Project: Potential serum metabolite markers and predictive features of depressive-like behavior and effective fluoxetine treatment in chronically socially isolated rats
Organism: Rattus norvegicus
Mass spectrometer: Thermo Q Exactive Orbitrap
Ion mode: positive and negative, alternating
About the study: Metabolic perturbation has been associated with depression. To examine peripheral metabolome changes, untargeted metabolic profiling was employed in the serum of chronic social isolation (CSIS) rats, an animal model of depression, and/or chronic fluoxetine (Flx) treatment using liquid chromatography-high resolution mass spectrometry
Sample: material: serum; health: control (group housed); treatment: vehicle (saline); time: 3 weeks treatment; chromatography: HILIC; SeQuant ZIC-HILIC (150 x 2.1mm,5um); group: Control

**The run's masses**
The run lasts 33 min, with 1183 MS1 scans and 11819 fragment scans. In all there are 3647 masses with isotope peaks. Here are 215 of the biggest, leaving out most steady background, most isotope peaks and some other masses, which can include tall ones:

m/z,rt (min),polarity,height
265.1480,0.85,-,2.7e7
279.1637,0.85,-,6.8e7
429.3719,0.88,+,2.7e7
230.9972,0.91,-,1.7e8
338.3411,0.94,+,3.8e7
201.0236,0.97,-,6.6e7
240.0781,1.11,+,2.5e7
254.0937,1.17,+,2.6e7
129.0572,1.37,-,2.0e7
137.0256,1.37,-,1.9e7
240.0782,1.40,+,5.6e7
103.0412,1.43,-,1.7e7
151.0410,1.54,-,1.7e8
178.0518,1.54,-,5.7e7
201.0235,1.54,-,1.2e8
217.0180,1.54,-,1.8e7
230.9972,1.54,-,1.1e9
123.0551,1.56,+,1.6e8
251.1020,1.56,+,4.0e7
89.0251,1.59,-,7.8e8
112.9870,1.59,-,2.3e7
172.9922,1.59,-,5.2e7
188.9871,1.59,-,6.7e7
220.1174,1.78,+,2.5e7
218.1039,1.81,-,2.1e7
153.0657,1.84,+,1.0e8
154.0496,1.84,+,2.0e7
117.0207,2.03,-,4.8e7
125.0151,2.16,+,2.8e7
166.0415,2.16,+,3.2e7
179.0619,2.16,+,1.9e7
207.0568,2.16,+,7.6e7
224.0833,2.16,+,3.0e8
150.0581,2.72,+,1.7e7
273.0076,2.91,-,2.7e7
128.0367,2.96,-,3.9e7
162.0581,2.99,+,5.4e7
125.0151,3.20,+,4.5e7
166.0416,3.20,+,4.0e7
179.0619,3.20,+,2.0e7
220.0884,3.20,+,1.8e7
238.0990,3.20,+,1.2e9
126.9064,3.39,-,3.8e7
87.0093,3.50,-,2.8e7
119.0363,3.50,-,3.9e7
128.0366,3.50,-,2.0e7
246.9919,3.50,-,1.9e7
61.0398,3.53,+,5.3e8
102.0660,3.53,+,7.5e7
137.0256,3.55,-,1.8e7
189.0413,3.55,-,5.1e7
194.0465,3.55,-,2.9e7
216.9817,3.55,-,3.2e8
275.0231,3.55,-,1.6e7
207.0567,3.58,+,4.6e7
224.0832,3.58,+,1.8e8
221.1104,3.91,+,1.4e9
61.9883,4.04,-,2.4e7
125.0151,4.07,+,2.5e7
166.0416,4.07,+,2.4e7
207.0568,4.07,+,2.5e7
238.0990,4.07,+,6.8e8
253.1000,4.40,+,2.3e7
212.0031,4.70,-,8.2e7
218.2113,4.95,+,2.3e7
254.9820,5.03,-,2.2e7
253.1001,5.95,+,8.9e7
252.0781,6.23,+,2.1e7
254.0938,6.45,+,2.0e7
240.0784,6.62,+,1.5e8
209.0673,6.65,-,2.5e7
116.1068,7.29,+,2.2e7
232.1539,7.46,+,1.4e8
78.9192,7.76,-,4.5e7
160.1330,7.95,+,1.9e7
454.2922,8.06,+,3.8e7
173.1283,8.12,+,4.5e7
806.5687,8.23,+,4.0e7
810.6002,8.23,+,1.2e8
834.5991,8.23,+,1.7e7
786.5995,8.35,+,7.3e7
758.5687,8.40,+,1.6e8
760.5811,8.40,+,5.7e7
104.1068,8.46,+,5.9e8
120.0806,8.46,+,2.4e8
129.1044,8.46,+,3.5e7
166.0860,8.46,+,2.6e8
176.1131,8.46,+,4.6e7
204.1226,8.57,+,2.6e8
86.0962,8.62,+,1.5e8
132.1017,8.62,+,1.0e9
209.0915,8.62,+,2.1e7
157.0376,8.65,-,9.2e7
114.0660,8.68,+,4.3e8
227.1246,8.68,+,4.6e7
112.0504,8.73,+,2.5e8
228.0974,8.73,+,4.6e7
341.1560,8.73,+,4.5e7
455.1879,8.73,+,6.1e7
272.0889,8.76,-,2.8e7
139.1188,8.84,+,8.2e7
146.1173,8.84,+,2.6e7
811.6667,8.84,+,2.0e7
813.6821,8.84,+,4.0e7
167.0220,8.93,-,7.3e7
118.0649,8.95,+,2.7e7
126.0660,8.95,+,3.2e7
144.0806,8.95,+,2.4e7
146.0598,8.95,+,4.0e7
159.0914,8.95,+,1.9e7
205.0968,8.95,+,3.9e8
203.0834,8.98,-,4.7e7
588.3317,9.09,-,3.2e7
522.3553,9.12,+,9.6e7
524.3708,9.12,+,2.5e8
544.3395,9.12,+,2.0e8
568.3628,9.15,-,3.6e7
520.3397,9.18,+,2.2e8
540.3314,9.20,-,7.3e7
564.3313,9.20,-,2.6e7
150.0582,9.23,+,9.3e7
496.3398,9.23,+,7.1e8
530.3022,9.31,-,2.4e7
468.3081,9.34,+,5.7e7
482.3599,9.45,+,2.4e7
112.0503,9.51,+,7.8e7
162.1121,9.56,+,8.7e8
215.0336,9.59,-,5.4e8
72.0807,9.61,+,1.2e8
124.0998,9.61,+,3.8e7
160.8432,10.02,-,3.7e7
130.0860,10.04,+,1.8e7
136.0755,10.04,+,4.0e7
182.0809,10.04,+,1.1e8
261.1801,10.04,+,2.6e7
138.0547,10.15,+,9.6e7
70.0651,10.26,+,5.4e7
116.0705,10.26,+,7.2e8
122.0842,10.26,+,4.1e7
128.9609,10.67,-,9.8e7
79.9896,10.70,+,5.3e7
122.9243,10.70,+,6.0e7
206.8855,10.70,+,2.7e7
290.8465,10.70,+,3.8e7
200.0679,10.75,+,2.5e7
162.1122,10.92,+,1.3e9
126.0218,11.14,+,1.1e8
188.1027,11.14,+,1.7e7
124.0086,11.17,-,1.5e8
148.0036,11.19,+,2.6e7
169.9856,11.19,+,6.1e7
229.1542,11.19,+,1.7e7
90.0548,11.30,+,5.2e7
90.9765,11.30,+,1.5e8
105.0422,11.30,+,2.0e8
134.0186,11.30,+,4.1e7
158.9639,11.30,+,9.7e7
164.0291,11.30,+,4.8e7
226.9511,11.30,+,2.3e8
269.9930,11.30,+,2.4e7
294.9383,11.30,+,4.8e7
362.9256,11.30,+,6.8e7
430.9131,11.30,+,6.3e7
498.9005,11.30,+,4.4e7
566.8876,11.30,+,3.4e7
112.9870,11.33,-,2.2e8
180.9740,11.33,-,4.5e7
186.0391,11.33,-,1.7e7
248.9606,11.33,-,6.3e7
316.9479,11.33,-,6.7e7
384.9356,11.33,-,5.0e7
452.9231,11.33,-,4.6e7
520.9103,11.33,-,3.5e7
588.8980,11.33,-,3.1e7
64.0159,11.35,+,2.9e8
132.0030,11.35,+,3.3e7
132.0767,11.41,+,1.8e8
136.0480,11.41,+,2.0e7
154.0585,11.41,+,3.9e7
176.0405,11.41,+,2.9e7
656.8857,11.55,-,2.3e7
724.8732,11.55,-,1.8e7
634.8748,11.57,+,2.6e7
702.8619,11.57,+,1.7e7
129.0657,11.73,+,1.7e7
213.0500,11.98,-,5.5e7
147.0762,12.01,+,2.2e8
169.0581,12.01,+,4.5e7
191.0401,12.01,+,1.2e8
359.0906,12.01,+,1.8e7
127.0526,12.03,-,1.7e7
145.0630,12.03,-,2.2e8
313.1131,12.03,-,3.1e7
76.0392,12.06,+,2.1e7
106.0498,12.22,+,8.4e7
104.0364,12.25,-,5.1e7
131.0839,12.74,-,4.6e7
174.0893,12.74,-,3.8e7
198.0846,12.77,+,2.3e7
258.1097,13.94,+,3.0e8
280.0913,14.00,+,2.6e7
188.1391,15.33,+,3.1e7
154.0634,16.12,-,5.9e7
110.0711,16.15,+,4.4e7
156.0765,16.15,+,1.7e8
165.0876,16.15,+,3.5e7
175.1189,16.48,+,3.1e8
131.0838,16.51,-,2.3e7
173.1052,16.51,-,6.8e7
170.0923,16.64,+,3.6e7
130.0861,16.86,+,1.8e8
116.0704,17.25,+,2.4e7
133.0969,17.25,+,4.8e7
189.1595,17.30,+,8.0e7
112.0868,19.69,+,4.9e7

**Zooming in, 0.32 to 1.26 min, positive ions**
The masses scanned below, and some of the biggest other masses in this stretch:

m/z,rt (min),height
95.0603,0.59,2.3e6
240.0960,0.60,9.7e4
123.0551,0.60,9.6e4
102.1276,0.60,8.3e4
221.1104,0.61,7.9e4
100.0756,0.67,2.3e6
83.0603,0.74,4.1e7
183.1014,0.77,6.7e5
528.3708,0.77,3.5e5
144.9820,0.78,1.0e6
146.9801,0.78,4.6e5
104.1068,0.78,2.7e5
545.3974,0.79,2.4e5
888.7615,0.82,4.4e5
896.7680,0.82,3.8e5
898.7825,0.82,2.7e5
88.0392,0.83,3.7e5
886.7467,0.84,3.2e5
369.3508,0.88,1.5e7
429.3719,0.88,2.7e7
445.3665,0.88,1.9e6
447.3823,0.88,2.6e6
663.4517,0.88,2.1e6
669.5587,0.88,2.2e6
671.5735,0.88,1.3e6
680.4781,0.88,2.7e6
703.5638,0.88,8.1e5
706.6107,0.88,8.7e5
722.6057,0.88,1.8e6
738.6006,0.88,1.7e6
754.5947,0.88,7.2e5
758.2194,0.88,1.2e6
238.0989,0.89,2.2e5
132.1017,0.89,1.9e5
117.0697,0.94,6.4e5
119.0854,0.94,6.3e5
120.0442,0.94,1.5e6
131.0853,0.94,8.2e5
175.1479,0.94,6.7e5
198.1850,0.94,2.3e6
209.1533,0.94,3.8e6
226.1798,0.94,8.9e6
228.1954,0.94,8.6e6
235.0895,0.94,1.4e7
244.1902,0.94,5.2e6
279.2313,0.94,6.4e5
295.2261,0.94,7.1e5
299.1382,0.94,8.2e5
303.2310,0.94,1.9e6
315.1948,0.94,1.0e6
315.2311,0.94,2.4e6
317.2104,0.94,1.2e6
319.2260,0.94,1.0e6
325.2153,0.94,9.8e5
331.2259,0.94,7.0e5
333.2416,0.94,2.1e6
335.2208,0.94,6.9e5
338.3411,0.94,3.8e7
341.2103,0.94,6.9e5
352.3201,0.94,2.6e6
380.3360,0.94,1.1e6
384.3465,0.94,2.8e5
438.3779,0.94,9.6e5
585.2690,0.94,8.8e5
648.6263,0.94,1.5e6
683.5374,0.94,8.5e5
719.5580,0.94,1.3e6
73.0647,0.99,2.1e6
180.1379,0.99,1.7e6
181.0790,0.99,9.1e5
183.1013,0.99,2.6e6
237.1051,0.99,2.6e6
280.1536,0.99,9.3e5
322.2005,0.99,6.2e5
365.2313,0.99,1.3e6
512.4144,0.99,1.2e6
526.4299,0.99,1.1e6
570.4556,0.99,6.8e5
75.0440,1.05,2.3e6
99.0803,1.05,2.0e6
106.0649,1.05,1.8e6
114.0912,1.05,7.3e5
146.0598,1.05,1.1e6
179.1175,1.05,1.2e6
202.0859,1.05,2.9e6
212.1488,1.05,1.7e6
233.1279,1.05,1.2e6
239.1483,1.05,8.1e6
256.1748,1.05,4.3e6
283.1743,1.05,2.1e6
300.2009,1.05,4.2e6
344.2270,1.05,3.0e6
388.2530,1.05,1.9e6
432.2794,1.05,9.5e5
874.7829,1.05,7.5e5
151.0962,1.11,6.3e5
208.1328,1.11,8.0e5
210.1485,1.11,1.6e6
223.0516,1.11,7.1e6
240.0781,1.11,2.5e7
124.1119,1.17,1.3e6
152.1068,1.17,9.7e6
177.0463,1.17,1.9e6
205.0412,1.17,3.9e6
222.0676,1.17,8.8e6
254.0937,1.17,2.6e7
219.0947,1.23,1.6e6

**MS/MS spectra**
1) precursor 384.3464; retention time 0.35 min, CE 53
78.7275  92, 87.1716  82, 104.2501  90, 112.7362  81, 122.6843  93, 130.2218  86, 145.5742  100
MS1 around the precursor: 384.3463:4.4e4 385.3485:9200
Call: Ion formula probably C23H46NO3+. Another ion of the same compound would help confirm this. Some main peaks are unassigned, so the spectrum may be mixed.

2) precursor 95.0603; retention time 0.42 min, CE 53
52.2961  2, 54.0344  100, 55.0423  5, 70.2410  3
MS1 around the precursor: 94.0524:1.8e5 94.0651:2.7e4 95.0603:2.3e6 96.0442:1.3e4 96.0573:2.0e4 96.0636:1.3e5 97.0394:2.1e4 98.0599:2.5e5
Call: Composition C5H7N2+; not identified further.
Assigned peaks:
54.0344 C3H4N+ loss of C2H3N

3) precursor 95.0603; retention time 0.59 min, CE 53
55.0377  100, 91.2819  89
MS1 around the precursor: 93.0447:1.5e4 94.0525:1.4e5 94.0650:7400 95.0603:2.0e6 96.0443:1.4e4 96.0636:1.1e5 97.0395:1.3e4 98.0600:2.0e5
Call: Composition C5H7N2+; not identified further. A better scan would help confirm this. Some main peaks are unassigned, so the spectrum may be mixed.

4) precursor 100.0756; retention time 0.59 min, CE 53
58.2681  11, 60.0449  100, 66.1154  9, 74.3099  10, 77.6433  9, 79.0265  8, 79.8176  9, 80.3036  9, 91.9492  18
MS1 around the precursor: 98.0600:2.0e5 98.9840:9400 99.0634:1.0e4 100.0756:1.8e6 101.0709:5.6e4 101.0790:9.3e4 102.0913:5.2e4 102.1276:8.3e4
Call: Composition C5H10NO+; not identified further.
Assigned peaks:
60.0449 C2H6NO+ loss of C3H4

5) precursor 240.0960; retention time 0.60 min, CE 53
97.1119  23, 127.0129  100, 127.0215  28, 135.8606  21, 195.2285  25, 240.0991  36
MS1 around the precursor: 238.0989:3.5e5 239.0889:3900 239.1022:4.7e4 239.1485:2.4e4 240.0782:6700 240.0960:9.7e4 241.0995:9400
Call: Composition C13H17ClNO+; not identified further. What was isolated is the M+2 isotope of that ion.

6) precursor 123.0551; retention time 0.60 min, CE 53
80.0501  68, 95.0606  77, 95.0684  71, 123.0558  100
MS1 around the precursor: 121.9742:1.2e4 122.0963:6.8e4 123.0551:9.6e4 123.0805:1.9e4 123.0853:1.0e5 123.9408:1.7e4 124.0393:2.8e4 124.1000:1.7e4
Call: C6H7N2O+; most likely C6H6N2O as [M+H]+. No structure assigned. The spectrum may be mixed.
Assigned peaks:
123.0558 C6H7N2O+ (precursor)
95.0606 C5H7N2+ loss of CO
80.0501 C5H6N+ loss of HNCO

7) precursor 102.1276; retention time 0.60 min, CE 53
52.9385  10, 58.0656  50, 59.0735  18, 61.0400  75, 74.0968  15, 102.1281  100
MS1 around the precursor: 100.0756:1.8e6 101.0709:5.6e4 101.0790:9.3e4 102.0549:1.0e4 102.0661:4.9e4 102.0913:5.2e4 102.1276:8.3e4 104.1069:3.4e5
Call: C6H16N+; most likely C6H15N as [M+H]+. No structure assigned. The spectrum may be mixed.

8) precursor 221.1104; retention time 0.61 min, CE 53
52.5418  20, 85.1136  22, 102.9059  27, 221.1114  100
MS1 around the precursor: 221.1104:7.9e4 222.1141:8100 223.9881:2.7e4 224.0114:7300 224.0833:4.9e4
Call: Composition C12H17N2S+; not identified further. A better scan would help confirm this.

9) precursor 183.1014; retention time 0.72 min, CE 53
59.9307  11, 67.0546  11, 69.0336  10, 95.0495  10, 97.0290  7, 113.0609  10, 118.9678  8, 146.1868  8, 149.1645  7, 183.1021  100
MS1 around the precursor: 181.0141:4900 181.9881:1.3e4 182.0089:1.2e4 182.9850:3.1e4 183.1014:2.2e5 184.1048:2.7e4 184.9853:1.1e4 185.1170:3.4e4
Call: Composition C10H15O3+; not identified further.
Structure candidates for C10H14O3 [M+H]+, most likely first:
(2-methyl-5-oxocyclopenten-1-yl) butanoate, CCCC(=O)OC1=C(C)CCC1=O: 0.17
(5-oxocyclohexen-1-yl) 2-methylpropanoate, CC(C)C(=O)OC1=CCCC(=O)C1: 0.11
(2-methyl-5-oxocyclopenten-1-yl) 2-methylpropanoate, CC1=C(OC(=O)C(C)C)C(=O)CC1: 0.06
something else: 0.66
Assigned peaks:
183.1021 C10H15O3+ (precursor)
113.0609 C6H9O2+ loss of C4H6O
97.0290 C5H5O2+ loss of C5H10O
95.0495 C6H7O+ loss of C4H8O2
69.0336 C4H5O+
67.0546 C5H7+

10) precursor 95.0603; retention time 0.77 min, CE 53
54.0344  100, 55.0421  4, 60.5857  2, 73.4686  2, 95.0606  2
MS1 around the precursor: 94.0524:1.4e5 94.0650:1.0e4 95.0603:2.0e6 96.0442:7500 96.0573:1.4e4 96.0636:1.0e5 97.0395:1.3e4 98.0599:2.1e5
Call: Composition C5H7N2+; not identified further.
Assigned peaks:
95.0606 C5H7N2+ (precursor)
54.0344 C3H4N+ loss of C2H3N

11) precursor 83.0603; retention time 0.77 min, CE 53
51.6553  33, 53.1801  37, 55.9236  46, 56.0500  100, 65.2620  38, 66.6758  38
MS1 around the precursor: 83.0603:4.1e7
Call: Composition C4H7N2+; not identified further. A better scan would help confirm this. Some main peaks are unassigned, so the spectrum may be mixed.

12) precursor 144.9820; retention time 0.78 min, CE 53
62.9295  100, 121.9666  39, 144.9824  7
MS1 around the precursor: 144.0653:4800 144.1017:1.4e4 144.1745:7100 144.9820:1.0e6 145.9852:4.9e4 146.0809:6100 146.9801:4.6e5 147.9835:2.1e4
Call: Likely inorganic or metal-containing ion.

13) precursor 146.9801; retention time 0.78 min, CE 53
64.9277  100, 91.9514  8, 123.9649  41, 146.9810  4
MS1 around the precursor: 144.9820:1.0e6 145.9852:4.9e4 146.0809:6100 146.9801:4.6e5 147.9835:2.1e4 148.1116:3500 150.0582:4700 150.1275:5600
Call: Likely inorganic or metal-containing ion. A better scan would help confirm this.

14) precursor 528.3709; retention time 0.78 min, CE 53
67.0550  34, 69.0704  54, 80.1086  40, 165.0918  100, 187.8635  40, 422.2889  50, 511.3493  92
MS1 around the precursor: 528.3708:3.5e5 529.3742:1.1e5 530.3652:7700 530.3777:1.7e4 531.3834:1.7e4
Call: Ion formula probably C29H54NO5S+.

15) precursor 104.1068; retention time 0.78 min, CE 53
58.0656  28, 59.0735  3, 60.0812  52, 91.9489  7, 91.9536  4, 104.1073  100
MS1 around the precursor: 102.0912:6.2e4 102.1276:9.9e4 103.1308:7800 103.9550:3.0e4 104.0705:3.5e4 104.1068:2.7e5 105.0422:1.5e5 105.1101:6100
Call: Best structure, with high confidence: Choline, C[N+](C)(C)CCO (C5H14NO, [M]+). Class: Organonitrogen compounds.
Structure candidates for C5H14NO [M]+, most likely first:
Choline, C[N+](C)(C)CCO: 0.92
something else: 0.08
Assigned peaks:
104.1073 C5H14NO+ (precursor)
60.0812 C3H10N+ protonated trimethylamine
58.0656 C3H8N+ dimethyliminium

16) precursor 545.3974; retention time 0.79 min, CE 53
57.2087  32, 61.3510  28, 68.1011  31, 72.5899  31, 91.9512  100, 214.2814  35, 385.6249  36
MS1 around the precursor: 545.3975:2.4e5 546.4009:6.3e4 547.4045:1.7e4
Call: Ion formula probably C29H57N2O5S+. Another ion of the same compound would help confirm this. Some main peaks are unassigned, so the spectrum may be mixed.

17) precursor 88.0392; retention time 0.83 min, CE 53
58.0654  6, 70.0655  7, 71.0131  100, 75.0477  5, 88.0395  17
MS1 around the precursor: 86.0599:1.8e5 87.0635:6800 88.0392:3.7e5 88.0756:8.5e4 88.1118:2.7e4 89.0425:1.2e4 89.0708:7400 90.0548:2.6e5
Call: Composition C3H6NO2+; not identified further.
Assigned peaks:
88.0395 C3H6NO2+ (precursor)
71.0131 C3H3O2+ loss of NH3

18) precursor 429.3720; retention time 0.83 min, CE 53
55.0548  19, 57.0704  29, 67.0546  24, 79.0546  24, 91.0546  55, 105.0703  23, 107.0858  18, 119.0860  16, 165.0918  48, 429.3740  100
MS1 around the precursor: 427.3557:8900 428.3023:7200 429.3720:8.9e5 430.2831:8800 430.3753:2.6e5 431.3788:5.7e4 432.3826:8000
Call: Composition C29H49O2+; not identified further.
Assigned peaks:
429.3740 C29H49O2+ (precursor)
165.0918 C10H13O2+
119.0860 C9H11+
107.0858 C8H11+
105.0703 C8H9+
91.0546 C7H7+
79.0546 C6H7+
67.0546 C5H7+
57.0704 C4H9+
55.0548 C4H7+

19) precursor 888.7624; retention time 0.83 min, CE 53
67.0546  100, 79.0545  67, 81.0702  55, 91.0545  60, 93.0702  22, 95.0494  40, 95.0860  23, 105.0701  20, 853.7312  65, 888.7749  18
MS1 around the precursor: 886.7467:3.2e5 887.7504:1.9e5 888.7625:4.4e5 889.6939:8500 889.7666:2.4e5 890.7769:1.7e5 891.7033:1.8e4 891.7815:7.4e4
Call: Ion formula probably C55H102NO7+. The call may need more than this one scan.
Assigned peaks:
888.7749 C55H102NO7+ (precursor)
853.7312 C55H97O6+ loss of H2O + NH3
105.0701 C8H9+
95.0860 C7H11+
95.0494 C6H7O+
93.0702 C7H9+
91.0545 C7H7+
81.0702 C6H9+
79.0545 C6H7+
67.0546 C5H7+

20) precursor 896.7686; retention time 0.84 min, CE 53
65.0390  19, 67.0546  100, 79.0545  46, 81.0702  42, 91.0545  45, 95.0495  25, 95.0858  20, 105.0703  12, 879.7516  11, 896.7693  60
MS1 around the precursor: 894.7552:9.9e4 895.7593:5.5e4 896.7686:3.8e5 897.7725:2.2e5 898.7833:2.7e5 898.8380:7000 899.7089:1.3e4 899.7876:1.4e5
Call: C57H102NO6+; most likely C57H98O6 as [M+NH4]+. No structure assigned.
Assigned peaks:
896.7693 C57H102NO6+ (precursor)
105.0703 C8H9+
95.0858 C7H11+
95.0495 C6H7O+
91.0545 C7H7+
81.0702 C6H9+
79.0545 C6H7+
67.0546 C5H7+
65.0390 C5H5+

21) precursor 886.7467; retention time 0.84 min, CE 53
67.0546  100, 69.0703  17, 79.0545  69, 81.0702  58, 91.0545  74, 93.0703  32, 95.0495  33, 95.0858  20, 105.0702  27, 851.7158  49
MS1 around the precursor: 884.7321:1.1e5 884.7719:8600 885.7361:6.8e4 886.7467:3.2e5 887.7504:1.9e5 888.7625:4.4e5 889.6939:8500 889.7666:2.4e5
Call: Ion formula probably C55H100NO7+. The call may need more than this one scan.
Assigned peaks:
851.7158 C55H95O6+ loss of H2O + NH3
105.0702 C8H9+
95.0858 C7H11+
95.0495 C6H7O+
93.0703 C7H9+
91.0545 C7H7+
81.0702 C6H9+
79.0545 C6H7+
69.0703 C5H9+
67.0546 C5H7+

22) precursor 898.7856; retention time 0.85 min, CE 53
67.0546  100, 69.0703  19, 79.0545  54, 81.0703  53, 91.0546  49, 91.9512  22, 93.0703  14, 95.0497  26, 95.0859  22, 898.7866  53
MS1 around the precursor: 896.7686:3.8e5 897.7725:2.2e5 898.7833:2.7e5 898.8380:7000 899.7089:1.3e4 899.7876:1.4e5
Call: C57H104NO6+; most likely C57H100O6 as [M+NH4]+. No structure assigned. Class: Glycerolipids.
Assigned peaks:
898.7866 C57H104NO6+ (precursor)
95.0859 C7H11+
95.0497 C6H7O+
93.0703 C7H9+
91.0546 C7H7+
81.0703 C6H9+
79.0545 C6H7+
69.0703 C5H9+
67.0546 C5H7+

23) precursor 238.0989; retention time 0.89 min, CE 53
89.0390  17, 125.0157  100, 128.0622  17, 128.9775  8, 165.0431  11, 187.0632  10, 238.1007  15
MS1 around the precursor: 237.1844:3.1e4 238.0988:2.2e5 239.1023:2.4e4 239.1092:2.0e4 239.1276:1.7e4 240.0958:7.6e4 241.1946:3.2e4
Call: Composition C13H17ClNO+; not identified further. Class: Benzene and substituted derivatives.
Assigned peaks:
238.1007 C13H17ClNO+ (precursor)
128.0622 C10H8+•
125.0157 C7H6Cl+
89.0390 C7H5+

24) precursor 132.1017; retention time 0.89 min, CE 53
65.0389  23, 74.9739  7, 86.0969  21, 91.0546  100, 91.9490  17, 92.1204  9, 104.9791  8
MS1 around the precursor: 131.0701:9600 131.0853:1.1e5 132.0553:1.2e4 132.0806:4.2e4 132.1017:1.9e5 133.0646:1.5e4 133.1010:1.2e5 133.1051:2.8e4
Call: C6H14NO2+; most likely C6H13NO2 as [M+H]+. No structure assigned. Some main peaks are unassigned, so the spectrum may be mixed.

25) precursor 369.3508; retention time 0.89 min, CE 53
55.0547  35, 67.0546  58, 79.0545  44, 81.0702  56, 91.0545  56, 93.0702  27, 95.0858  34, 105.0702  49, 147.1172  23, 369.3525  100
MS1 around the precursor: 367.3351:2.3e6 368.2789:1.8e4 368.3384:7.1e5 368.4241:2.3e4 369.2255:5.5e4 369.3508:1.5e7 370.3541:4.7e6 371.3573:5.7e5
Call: Composition C27H45+; not identified further.
Assigned peaks:
369.3525 C27H45+ (precursor)
147.1172 C11H15+
105.0702 C8H9+
95.0858 C7H11+
93.0702 C7H9+
91.0545 C7H7+
81.0702 C6H9+
79.0545 C6H7+
67.0546 C5H7+
55.0547 C4H7+

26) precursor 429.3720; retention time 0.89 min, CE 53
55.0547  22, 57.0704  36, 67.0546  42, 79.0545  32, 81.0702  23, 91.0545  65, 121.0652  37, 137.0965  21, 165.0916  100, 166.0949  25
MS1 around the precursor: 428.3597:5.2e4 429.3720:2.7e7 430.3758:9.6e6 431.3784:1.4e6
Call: Ion formula probably C29H49O2+.
Assigned peaks:
165.0916 C10H13O2+
137.0965 C9H13O+
121.0652 C8H9O+
91.0545 C7H7+
81.0702 C6H9+
79.0545 C6H7+
67.0546 C5H7+
57.0704 C4H9+
55.0547 C4H7+

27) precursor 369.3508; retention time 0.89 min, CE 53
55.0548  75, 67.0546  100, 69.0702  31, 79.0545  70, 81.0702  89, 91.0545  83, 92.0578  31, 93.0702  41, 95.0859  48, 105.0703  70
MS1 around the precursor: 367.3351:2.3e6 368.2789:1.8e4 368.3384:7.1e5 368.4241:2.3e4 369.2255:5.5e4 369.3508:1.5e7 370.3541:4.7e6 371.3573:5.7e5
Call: Composition C27H45+; not identified further.
Assigned peaks:
105.0703 C8H9+
95.0859 C7H11+
93.0702 C7H9+
91.0545 C7H7+
81.0702 C6H9+
79.0545 C6H7+
69.0702 C5H9+
67.0546 C5H7+
55.0548 C4H7+

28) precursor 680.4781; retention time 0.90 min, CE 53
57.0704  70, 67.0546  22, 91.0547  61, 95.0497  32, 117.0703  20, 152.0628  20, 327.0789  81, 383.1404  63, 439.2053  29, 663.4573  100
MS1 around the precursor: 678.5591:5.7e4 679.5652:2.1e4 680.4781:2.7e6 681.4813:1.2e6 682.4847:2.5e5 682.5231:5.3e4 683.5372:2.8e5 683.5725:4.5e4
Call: [M+NH4]+ of C42H63O4P; probably Tris(2,4-di-tert-butylphenyl)phosphate, CC(C)(C)c1ccc(OP(=O)(Oc2ccc(C(C)(C)C)cc2C(C)(C)C)Oc2ccc(C(C)(C)C)cc2C(C)(C)C)c(C(C)(C)C)c1 or a near isomer.
Structure candidates for C42H63O4P [M+NH4]+, most likely first:
Tris(2,4-di-tert-butylphenyl)phosphate, CC(C)(C)c1ccc(OP(=O)(Oc2ccc(C(C)(C)C)cc2C(C)(C)C)Oc2ccc(C(C)(C)C)cc2C(C)(C)C)c(C(C)(C)C)c1: 0.34
tris(3,5-ditert-butylphenyl) phosphate, CC(C)(C)c1cc(OP(=O)(Oc2cc(C(C)(C)C)cc(C(C)(C)C)c2)Oc2cc(C(C)(C)C)cc(C(C)(C)C)c2)cc(C(C)(C)C)c1: 0.06
tris[4-(2,4,4-trimethylpentan-2-yl)phenyl] phosphate, CC(C)(C)CC(C)(C)c1ccc(OP(=O)(Oc2ccc(C(C)(C)CC(C)(C)C)cc2)Oc2ccc(C(C)(C)CC(C)(C)C)cc2)cc1: 0.05
tris(3,4-ditert-butylphenyl) phosphate, CC(C)(C)c1ccc(OP(=O)(Oc2ccc(C(C)(C)C)c(C(C)(C)C)c2)Oc2ccc(C(C)(C)C)c(C(C)(C)C)c2)cc1C(C)(C)C: 0.03
something else: 0.52
Assigned peaks:
663.4573 C42H64O4P+ loss of NH3
439.2053 C26H32O4P+
327.0789 C18H16O4P+
117.0703 C9H9+
95.0497 C6H7O+
91.0547 C7H7+
67.0546 C5H7+
57.0704 C4H9+

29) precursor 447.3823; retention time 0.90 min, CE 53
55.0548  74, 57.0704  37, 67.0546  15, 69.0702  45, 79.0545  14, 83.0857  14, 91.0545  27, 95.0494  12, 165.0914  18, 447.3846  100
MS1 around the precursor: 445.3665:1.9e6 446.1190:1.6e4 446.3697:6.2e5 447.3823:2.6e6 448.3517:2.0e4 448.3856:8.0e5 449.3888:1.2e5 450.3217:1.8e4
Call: Composition C29H51O3+; not identified further. Class: Prenol lipids.
Assigned peaks:
447.3846 C29H51O3+ (precursor)
165.0914 C10H13O2+
95.0494 C6H7O+
91.0545 C7H7+
83.0857 C6H11+
79.0545 C6H7+
69.0702 C5H9+
67.0546 C5H7+
57.0704 C4H9+
55.0548 C4H7+

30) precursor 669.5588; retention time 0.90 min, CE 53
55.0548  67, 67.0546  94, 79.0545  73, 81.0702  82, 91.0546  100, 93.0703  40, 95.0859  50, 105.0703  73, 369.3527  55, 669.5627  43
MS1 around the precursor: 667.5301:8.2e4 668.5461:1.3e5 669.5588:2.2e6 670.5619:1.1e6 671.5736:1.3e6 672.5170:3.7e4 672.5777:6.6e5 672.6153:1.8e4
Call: Ion formula probably C47H73O2+.
Structure candidates for C47H72O2 [M+H]+, most likely first:
CC(C=CC1=C(C)CCCC1(C)C)=CC=CC(C)=CC(=O)OC1CCC2(C)C(=CCC3C4CC(C(C)CCCC(C)C)CC4(C)CCC32)C1: 0.39
CC(C=CC1=C(C)CCCC1(C)C)=CC=CC(C)=CC(=O)OC1CCC2(C)C(=CCC3C2CCC2(C)C(C(C)CCCC(C)C)CCC32)C1: 0.05
something else: 0.56
Assigned peaks:
669.5627 C47H73O2+ (precursor)
369.3527 C27H45+
105.0703 C8H9+
95.0859 C7H11+
93.0703 C7H9+
91.0546 C7H7+
81.0702 C6H9+
79.0545 C6H7+
67.0546 C5H7+
55.0548 C4H7+

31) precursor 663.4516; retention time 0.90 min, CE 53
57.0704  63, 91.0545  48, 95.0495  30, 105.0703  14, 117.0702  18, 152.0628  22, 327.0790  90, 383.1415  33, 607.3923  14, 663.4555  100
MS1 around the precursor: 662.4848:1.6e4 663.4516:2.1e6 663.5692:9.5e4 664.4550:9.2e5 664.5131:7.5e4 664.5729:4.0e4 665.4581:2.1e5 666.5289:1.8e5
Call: Comes out with scan 28, and together they fit one molecule, C42H63O4P, as [M+NH4]+ there and [M+H]+ here. So this ion is probably C42H64O4P+.
Structure candidates for C42H63O4P [M+H]+, most likely first:
Tris(2,4-di-tert-butylphenyl)phosphate, CC(C)(C)c1ccc(OP(=O)(Oc2ccc(C(C)(C)C)cc2C(C)(C)C)Oc2ccc(C(C)(C)C)cc2C(C)(C)C)c(C(C)(C)C)c1: 0.24
tris(3,4-ditert-butylphenyl) phosphate, CC(C)(C)c1ccc(OP(=O)(Oc2ccc(C(C)(C)C)c(C(C)(C)C)c2)Oc2ccc(C(C)(C)C)c(C(C)(C)C)c2)cc1C(C)(C)C: 0.04
tris[4-(2,4,4-trimethylpentan-2-yl)phenyl] phosphate, CC(C)(C)CC(C)(C)c1ccc(OP(=O)(Oc2ccc(C(C)(C)CC(C)(C)C)cc2)Oc2ccc(C(C)(C)CC(C)(C)C)cc2)cc1: 0.04
tris[2-(2,4,4-trimethylpentan-2-yl)phenyl] phosphate, CC(C)(C)CC(C)(C)c1ccccc1OP(=O)(Oc1ccccc1C(C)(C)CC(C)(C)C)Oc1ccccc1C(C)(C)CC(C)(C)C: 0.03
something else: 0.65
Assigned peaks:
663.4555 C42H64O4P+ (precursor)
607.3923 C38H56O4P+ loss of C4H8
383.1415 C22H24O4P+
327.0790 C18H16O4P+
152.0628 C12H8+•
117.0702 C9H9+
105.0703 C8H9+
95.0495 C6H7O+
91.0545 C7H7+
57.0704 C4H9+

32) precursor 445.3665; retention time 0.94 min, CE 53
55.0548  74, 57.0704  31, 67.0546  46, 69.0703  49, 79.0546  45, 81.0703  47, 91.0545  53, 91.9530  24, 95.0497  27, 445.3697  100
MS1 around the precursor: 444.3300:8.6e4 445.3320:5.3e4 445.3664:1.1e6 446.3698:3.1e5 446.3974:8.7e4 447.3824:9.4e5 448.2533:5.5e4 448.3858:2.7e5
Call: Composition C29H49O3+; not identified further.
Assigned peaks:
445.3697 C29H49O3+ (precursor)
95.0497 C6H7O+
91.0545 C7H7+
81.0703 C6H9+
79.0546 C6H7+
69.0703 C5H9+
67.0546 C5H7+
57.0704 C4H9+
55.0548 C4H7+

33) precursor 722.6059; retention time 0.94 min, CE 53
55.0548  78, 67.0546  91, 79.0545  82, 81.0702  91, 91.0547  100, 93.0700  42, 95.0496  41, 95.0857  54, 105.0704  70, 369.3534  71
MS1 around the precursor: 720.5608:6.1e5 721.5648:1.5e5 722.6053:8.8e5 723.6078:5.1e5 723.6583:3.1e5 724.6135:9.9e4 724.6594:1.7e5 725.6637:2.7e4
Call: Candidate ion formulas, none certain: C47H80NO4+, score 0.61. The first would be C47H76O4 as [M+NH4]+. Under C47H80NO4+: assigned ions: 369.3534 C27H45+, 105.0704 C8H9+, 95.0857 C7H11+, 95.0496 C6H7O+, 93.0700 C7H9+, 91.0547 C7H7+, 81.0702 C6H9+, 79.0545 C6H7+, 67.0546 C5H7+, 55.0548 C4H7+.

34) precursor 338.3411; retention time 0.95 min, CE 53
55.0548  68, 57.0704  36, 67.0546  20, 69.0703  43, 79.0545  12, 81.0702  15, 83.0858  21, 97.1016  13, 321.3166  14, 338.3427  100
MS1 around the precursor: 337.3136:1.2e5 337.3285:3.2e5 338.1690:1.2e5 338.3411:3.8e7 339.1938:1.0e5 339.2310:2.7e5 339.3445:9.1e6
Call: [M+H]+ of C22H43NO. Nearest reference: FA 22:1 amide; the fit is partial. Class: fatty acid amide.
Assigned peaks:
338.3427 C22H44NO+ (precursor)
321.3166 C22H41O+ loss of NH3
97.1016 C7H13+
83.0858 C6H11+
81.0702 C6H9+
79.0545 C6H7+
69.0703 C5H9+
67.0546 C5H7+
57.0704 C4H9+
55.0548 C4H7+

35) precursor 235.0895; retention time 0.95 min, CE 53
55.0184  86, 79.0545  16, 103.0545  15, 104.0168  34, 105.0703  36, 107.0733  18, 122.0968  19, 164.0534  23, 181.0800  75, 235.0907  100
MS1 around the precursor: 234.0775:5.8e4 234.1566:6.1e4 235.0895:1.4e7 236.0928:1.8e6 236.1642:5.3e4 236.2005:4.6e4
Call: C12H15N2OS+; most likely C12H14N2OS as [M+H]+. No structure assigned. Class: Benzene and substituted derivatives.
Structure candidates for C12H14N2OS [M+H]+, most likely first:
2-(2,6-dimethylphenyl)imino-1,3-thiazinan-4-one, Cc1cccc(C)c1N=C1NC(=O)CCS1: 0.49
2-(2,4-dimethylphenyl)imino-1,3-thiazinan-4-one, Cc1ccc(N=C2NC(=O)CCS2)c(C)c1: 0.13
something else: 0.38
Assigned peaks:
235.0907 C12H15N2OS+ (precursor)
181.0800 C9H13N2S+ loss of C3H2O
164.0534 C9H10NS+ loss of C3H5NO
122.0968 C8H12N+
107.0733 C7H9N+•
105.0703 C8H9+
104.0168 C3H6NOS+
103.0545 C8H7+
79.0545 C6H7+
55.0184 C3H3O+

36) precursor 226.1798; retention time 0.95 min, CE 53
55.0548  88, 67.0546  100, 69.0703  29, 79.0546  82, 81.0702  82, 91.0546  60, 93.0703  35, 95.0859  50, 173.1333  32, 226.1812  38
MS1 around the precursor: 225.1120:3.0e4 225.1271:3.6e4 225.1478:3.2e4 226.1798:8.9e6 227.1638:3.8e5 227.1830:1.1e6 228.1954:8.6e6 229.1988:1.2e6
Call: Composition C13H24NO2+; not identified further.
Assigned peaks:
226.1812 C13H24NO2+ (precursor)
173.1333 C13H17+ loss of 2 H2O + NH3
95.0859 C7H11+
93.0703 C7H9+
91.0546 C7H7+
81.0702 C6H9+
79.0546 C6H7+
69.0703 C5H9+
67.0546 C5H7+
55.0548 C4H7+

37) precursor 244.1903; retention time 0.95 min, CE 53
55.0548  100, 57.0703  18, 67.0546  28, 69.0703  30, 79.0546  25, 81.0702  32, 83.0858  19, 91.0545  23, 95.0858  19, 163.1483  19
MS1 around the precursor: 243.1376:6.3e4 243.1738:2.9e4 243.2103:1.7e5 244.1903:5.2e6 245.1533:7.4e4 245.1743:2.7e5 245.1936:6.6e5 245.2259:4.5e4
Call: Composition C13H26NO3+; not identified further.
Assigned peaks:
163.1483 C12H19+
95.0858 C7H11+
91.0545 C7H7+
83.0858 C6H11+
81.0702 C6H9+
79.0546 C6H7+
69.0703 C5H9+
67.0546 C5H7+
57.0703 C4H9+
55.0548 C4H7+

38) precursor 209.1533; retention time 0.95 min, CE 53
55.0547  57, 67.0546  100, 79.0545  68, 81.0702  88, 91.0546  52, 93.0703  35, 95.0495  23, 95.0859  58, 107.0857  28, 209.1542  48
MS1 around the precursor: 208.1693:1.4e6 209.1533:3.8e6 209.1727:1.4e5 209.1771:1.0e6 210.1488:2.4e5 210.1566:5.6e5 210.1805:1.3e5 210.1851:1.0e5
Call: Composition C13H21O2+; not identified further.
Assigned peaks:
209.1542 C13H21O2+ (precursor)
107.0857 C8H11+
95.0859 C7H11+
95.0495 C6H7O+
93.0703 C7H9+
91.0546 C7H7+
81.0702 C6H9+
79.0545 C6H7+
67.0546 C5H7+
55.0547 C4H7+

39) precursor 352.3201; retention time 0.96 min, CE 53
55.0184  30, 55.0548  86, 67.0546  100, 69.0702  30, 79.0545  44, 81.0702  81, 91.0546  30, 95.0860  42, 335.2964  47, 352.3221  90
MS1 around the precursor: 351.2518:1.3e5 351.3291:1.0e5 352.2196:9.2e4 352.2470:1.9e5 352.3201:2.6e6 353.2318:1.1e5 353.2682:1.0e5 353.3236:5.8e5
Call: Composition C22H42NO2+; not identified further.
Assigned peaks:
352.3221 C22H42NO2+ (precursor)
335.2964 C22H39O2+ loss of NH3
95.0860 C7H11+
91.0546 C7H7+
81.0702 C6H9+
79.0545 C6H7+
69.0702 C5H9+
67.0546 C5H7+
55.0548 C4H7+
55.0184 C3H3O+

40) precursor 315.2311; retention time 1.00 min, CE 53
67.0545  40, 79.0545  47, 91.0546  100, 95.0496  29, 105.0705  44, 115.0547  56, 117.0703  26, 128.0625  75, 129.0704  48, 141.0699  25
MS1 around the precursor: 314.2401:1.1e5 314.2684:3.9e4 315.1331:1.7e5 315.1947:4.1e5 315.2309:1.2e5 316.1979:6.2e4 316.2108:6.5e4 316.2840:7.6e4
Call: Composition C21H31O2+; not identified further. The spectrum may be mixed.
Assigned peaks:
141.0699 C11H9+
129.0704 C10H9+
128.0625 C10H8+•
117.0703 C9H9+
115.0547 C9H7+
105.0705 C8H9+
95.0496 C6H7O+
91.0546 C7H7+
79.0545 C6H7+
67.0545 C5H7+

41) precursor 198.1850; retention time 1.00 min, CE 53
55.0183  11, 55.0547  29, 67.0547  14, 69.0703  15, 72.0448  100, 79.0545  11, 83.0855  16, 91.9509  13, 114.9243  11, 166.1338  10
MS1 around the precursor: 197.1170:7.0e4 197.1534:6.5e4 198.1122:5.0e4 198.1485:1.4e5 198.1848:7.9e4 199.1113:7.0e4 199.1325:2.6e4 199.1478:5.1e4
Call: Composition C12H24NO+; not identified further.
Structure candidates for C12H23NO [M+H]+, most likely first:
Azacyclotridecan-2-one, O=C1CCCCCCCCCCCN1: 0.08
something else: 0.92
Assigned peaks:
83.0855 C6H11+
79.0545 C6H7+
72.0448 C3H6NO+
69.0703 C5H9+
67.0547 C5H7+
55.0547 C4H7+
55.0183 C3H3O+

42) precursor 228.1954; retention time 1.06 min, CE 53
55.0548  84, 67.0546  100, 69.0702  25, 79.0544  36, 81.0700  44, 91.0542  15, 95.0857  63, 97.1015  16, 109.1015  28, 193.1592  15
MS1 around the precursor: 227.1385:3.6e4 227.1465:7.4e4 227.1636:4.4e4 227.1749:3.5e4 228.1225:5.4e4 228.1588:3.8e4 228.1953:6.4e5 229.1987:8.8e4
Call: Composition C13H26NO2+; not identified further.
Assigned peaks:
193.1592 C13H21O+ loss of H2O + NH3
109.1015 C8H13+
97.1015 C7H13+
95.0857 C7H11+
91.0542 C7H7+
81.0700 C6H9+
79.0544 C6H7+
69.0702 C5H9+
67.0546 C5H7+
55.0548 C4H7+

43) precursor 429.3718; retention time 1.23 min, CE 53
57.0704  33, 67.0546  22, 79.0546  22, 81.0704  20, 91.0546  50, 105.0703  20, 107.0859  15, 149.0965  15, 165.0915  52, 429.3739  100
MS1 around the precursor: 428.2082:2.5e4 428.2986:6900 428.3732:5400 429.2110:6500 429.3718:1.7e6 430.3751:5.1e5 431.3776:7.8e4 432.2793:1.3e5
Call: Composition C29H49O2+; not identified further.
Assigned peaks:
429.3739 C29H49O2+ (precursor)
165.0915 C10H13O2+
149.0965 C10H13O+
107.0859 C8H11+
105.0703 C8H9+
91.0546 C7H7+
81.0704 C6H9+
79.0546 C6H7+
67.0546 C5H7+
57.0704 C4H9+

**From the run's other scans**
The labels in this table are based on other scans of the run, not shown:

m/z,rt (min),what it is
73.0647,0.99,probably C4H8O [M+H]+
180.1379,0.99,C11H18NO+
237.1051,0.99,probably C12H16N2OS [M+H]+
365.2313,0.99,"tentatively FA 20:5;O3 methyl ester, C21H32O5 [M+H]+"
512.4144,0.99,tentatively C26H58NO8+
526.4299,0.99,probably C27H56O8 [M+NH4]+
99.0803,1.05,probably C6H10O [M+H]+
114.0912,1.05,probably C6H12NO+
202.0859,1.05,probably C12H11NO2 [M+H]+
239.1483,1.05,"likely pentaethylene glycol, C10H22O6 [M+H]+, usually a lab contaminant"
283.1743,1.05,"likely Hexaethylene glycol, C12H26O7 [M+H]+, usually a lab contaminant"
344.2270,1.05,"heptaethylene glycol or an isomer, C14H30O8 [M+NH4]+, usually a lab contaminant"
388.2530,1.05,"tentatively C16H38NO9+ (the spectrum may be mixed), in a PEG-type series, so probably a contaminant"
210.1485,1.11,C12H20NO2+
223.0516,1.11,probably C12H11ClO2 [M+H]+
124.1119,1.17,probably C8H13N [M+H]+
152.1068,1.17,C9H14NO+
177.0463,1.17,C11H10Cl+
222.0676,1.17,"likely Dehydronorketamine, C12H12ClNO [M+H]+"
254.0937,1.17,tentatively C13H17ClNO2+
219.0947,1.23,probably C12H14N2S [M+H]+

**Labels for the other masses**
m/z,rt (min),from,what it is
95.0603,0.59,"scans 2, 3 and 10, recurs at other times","C5H7N2+ (perhaps background, or a peak's tail)"
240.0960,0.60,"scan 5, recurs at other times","perhaps an isotope peak of C13H17ClNO+ (perhaps background, or a peak's tail)"
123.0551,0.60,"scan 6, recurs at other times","probably C6H6N2O [M+H]+ (the spectrum may be mixed) (perhaps background, or a peak's tail)"
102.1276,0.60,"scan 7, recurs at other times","probably C6H15N [M+H]+ (the spectrum may be mixed) (perhaps background, or a peak's tail)"
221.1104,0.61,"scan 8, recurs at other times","probably C12H17N2S+ (perhaps background, or a peak's tail)"
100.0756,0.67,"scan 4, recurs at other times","C5H10NO+ (perhaps background, or a peak's tail)"
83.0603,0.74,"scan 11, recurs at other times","probably C4H7N2+ (the spectrum may be mixed) (perhaps background, or a peak's tail)"
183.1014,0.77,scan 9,C10H15O3+
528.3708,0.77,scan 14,tentatively C29H54NO5S+
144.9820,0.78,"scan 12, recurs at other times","probably an inorganic or metal-containing ion (perhaps background, or a peak's tail)"
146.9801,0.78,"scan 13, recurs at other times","probably an inorganic or metal-containing ion (perhaps background, or a peak's tail)"
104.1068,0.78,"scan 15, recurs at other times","Choline, C5H14NO [M]+ (perhaps background, or a peak's tail)"
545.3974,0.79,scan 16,tentatively C29H57N2O5S+ (the spectrum may be mixed)
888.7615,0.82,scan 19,tentatively C55H102NO7+
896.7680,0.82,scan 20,probably C57H98O6 [M+NH4]+
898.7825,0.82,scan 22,probably C57H100O6 [M+NH4]+
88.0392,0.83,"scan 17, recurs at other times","C3H6NO2+ (perhaps background, or a peak's tail)"
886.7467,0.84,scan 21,tentatively C55H100NO7+
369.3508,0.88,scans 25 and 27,C27H45+
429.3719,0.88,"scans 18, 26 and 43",C29H49O2+
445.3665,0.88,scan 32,C29H49O3+
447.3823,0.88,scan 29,C29H51O3+
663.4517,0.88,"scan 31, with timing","probably [M+H]+ of the molecule that gives 680.4781 (likely Tris(2,4-di-tert-butylphenyl)phosphate or an isomer), usually a lab contaminant"
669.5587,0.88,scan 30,tentatively C47H73O2+
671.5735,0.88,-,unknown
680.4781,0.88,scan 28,"likely Tris(2,4-di-tert-butylphenyl)phosphate or an isomer, C42H63O4P [M+NH4]+, usually a lab contaminant"
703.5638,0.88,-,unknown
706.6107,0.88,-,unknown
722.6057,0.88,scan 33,unknown
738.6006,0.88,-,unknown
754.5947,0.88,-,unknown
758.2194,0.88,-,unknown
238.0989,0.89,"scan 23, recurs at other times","C13H17ClNO+ (perhaps background, or a peak's tail)"
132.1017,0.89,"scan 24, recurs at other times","probably C6H13NO2 [M+H]+ (the spectrum may be mixed) (perhaps background, or a peak's tail)"
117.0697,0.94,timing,"probably an in-source fragment of the molecule that gives 680.4781 (likely Tris(2,4-di-tert-butylphenyl)phosphate or an isomer), usually a lab contaminant"
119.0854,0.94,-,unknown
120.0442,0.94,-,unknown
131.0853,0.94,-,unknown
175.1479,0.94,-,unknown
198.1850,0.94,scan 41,C12H24NO+
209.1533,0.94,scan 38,C13H21O2+
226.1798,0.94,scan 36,C13H24NO2+
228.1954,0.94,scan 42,C13H26NO2+
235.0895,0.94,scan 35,probably C12H14N2OS [M+H]+
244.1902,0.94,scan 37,C13H26NO3+
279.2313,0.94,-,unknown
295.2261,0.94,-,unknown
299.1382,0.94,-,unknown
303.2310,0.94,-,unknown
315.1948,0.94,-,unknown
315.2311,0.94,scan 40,C21H31O2+ (the spectrum may be mixed)
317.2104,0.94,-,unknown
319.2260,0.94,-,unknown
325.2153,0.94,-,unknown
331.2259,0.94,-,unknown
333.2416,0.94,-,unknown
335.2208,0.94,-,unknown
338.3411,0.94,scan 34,"tentatively FA 22:1 amide or an isomer, C22H43NO [M+H]+, usually a lab contaminant"
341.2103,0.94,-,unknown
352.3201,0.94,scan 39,C22H42NO2+
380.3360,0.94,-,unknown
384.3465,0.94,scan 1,tentatively C23H46NO3+ (the spectrum may be mixed)
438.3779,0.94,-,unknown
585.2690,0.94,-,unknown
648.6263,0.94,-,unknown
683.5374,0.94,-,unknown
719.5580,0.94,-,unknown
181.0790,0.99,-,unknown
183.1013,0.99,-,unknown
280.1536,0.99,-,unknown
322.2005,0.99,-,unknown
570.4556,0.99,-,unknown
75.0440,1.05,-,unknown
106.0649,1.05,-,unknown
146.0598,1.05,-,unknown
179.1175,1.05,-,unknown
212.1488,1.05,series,"likely an ethoxylated polymer, in a series with steps of C2H4O"
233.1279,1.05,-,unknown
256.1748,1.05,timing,"probably [M+NH4]+ of the molecule that gives 239.1483 (likely pentaethylene glycol), usually a lab contaminant"
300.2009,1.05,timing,"probably [M+NH4]+ of the molecule that gives 283.1743 (likely Hexaethylene glycol), usually a lab contaminant"
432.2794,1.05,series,"likely an ethoxylated polymer, in a series with steps of C2H4O"
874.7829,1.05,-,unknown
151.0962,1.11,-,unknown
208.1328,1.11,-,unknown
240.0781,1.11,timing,probably [M+NH4]+ of the molecule that gives 223.0516 (C12H11ClO2)
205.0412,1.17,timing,probably [M+H-NH3]+ of the molecule that gives 222.0676 (likely Dehydronorketamine)

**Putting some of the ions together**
- At 0.88 min, 3 masses probably come from one molecule, likely Tris(2,4-di-tert-butylphenyl)phosphate or an isomer (C42H63O4P), usually a lab contaminant: 680.4781 [M+NH4]+, 663.4517 [M+H]+ and 117.0697 fragment.
- At 1.05 min, 2 masses probably come from one molecule, likely pentaethylene glycol (C10H22O6), usually a lab contaminant: 239.1483 [M+H]+ and 256.1748 [M+NH4]+.
- At 1.05 min, 2 masses probably come from one molecule, likely Hexaethylene glycol (C12H26O7), usually a lab contaminant: 283.1743 [M+H]+ and 300.2009 [M+NH4]+.
- At 1.11 min, 2 masses probably come from one molecule, C12H11ClO2: 223.0516 [M+H]+ and 240.0781 [M+NH4]+.
- At 1.17 min, 2 masses probably come from one molecule, likely Dehydronorketamine (C12H12ClNO): 222.0676 [M+H]+ and 205.0412 [M+H-NH3]+.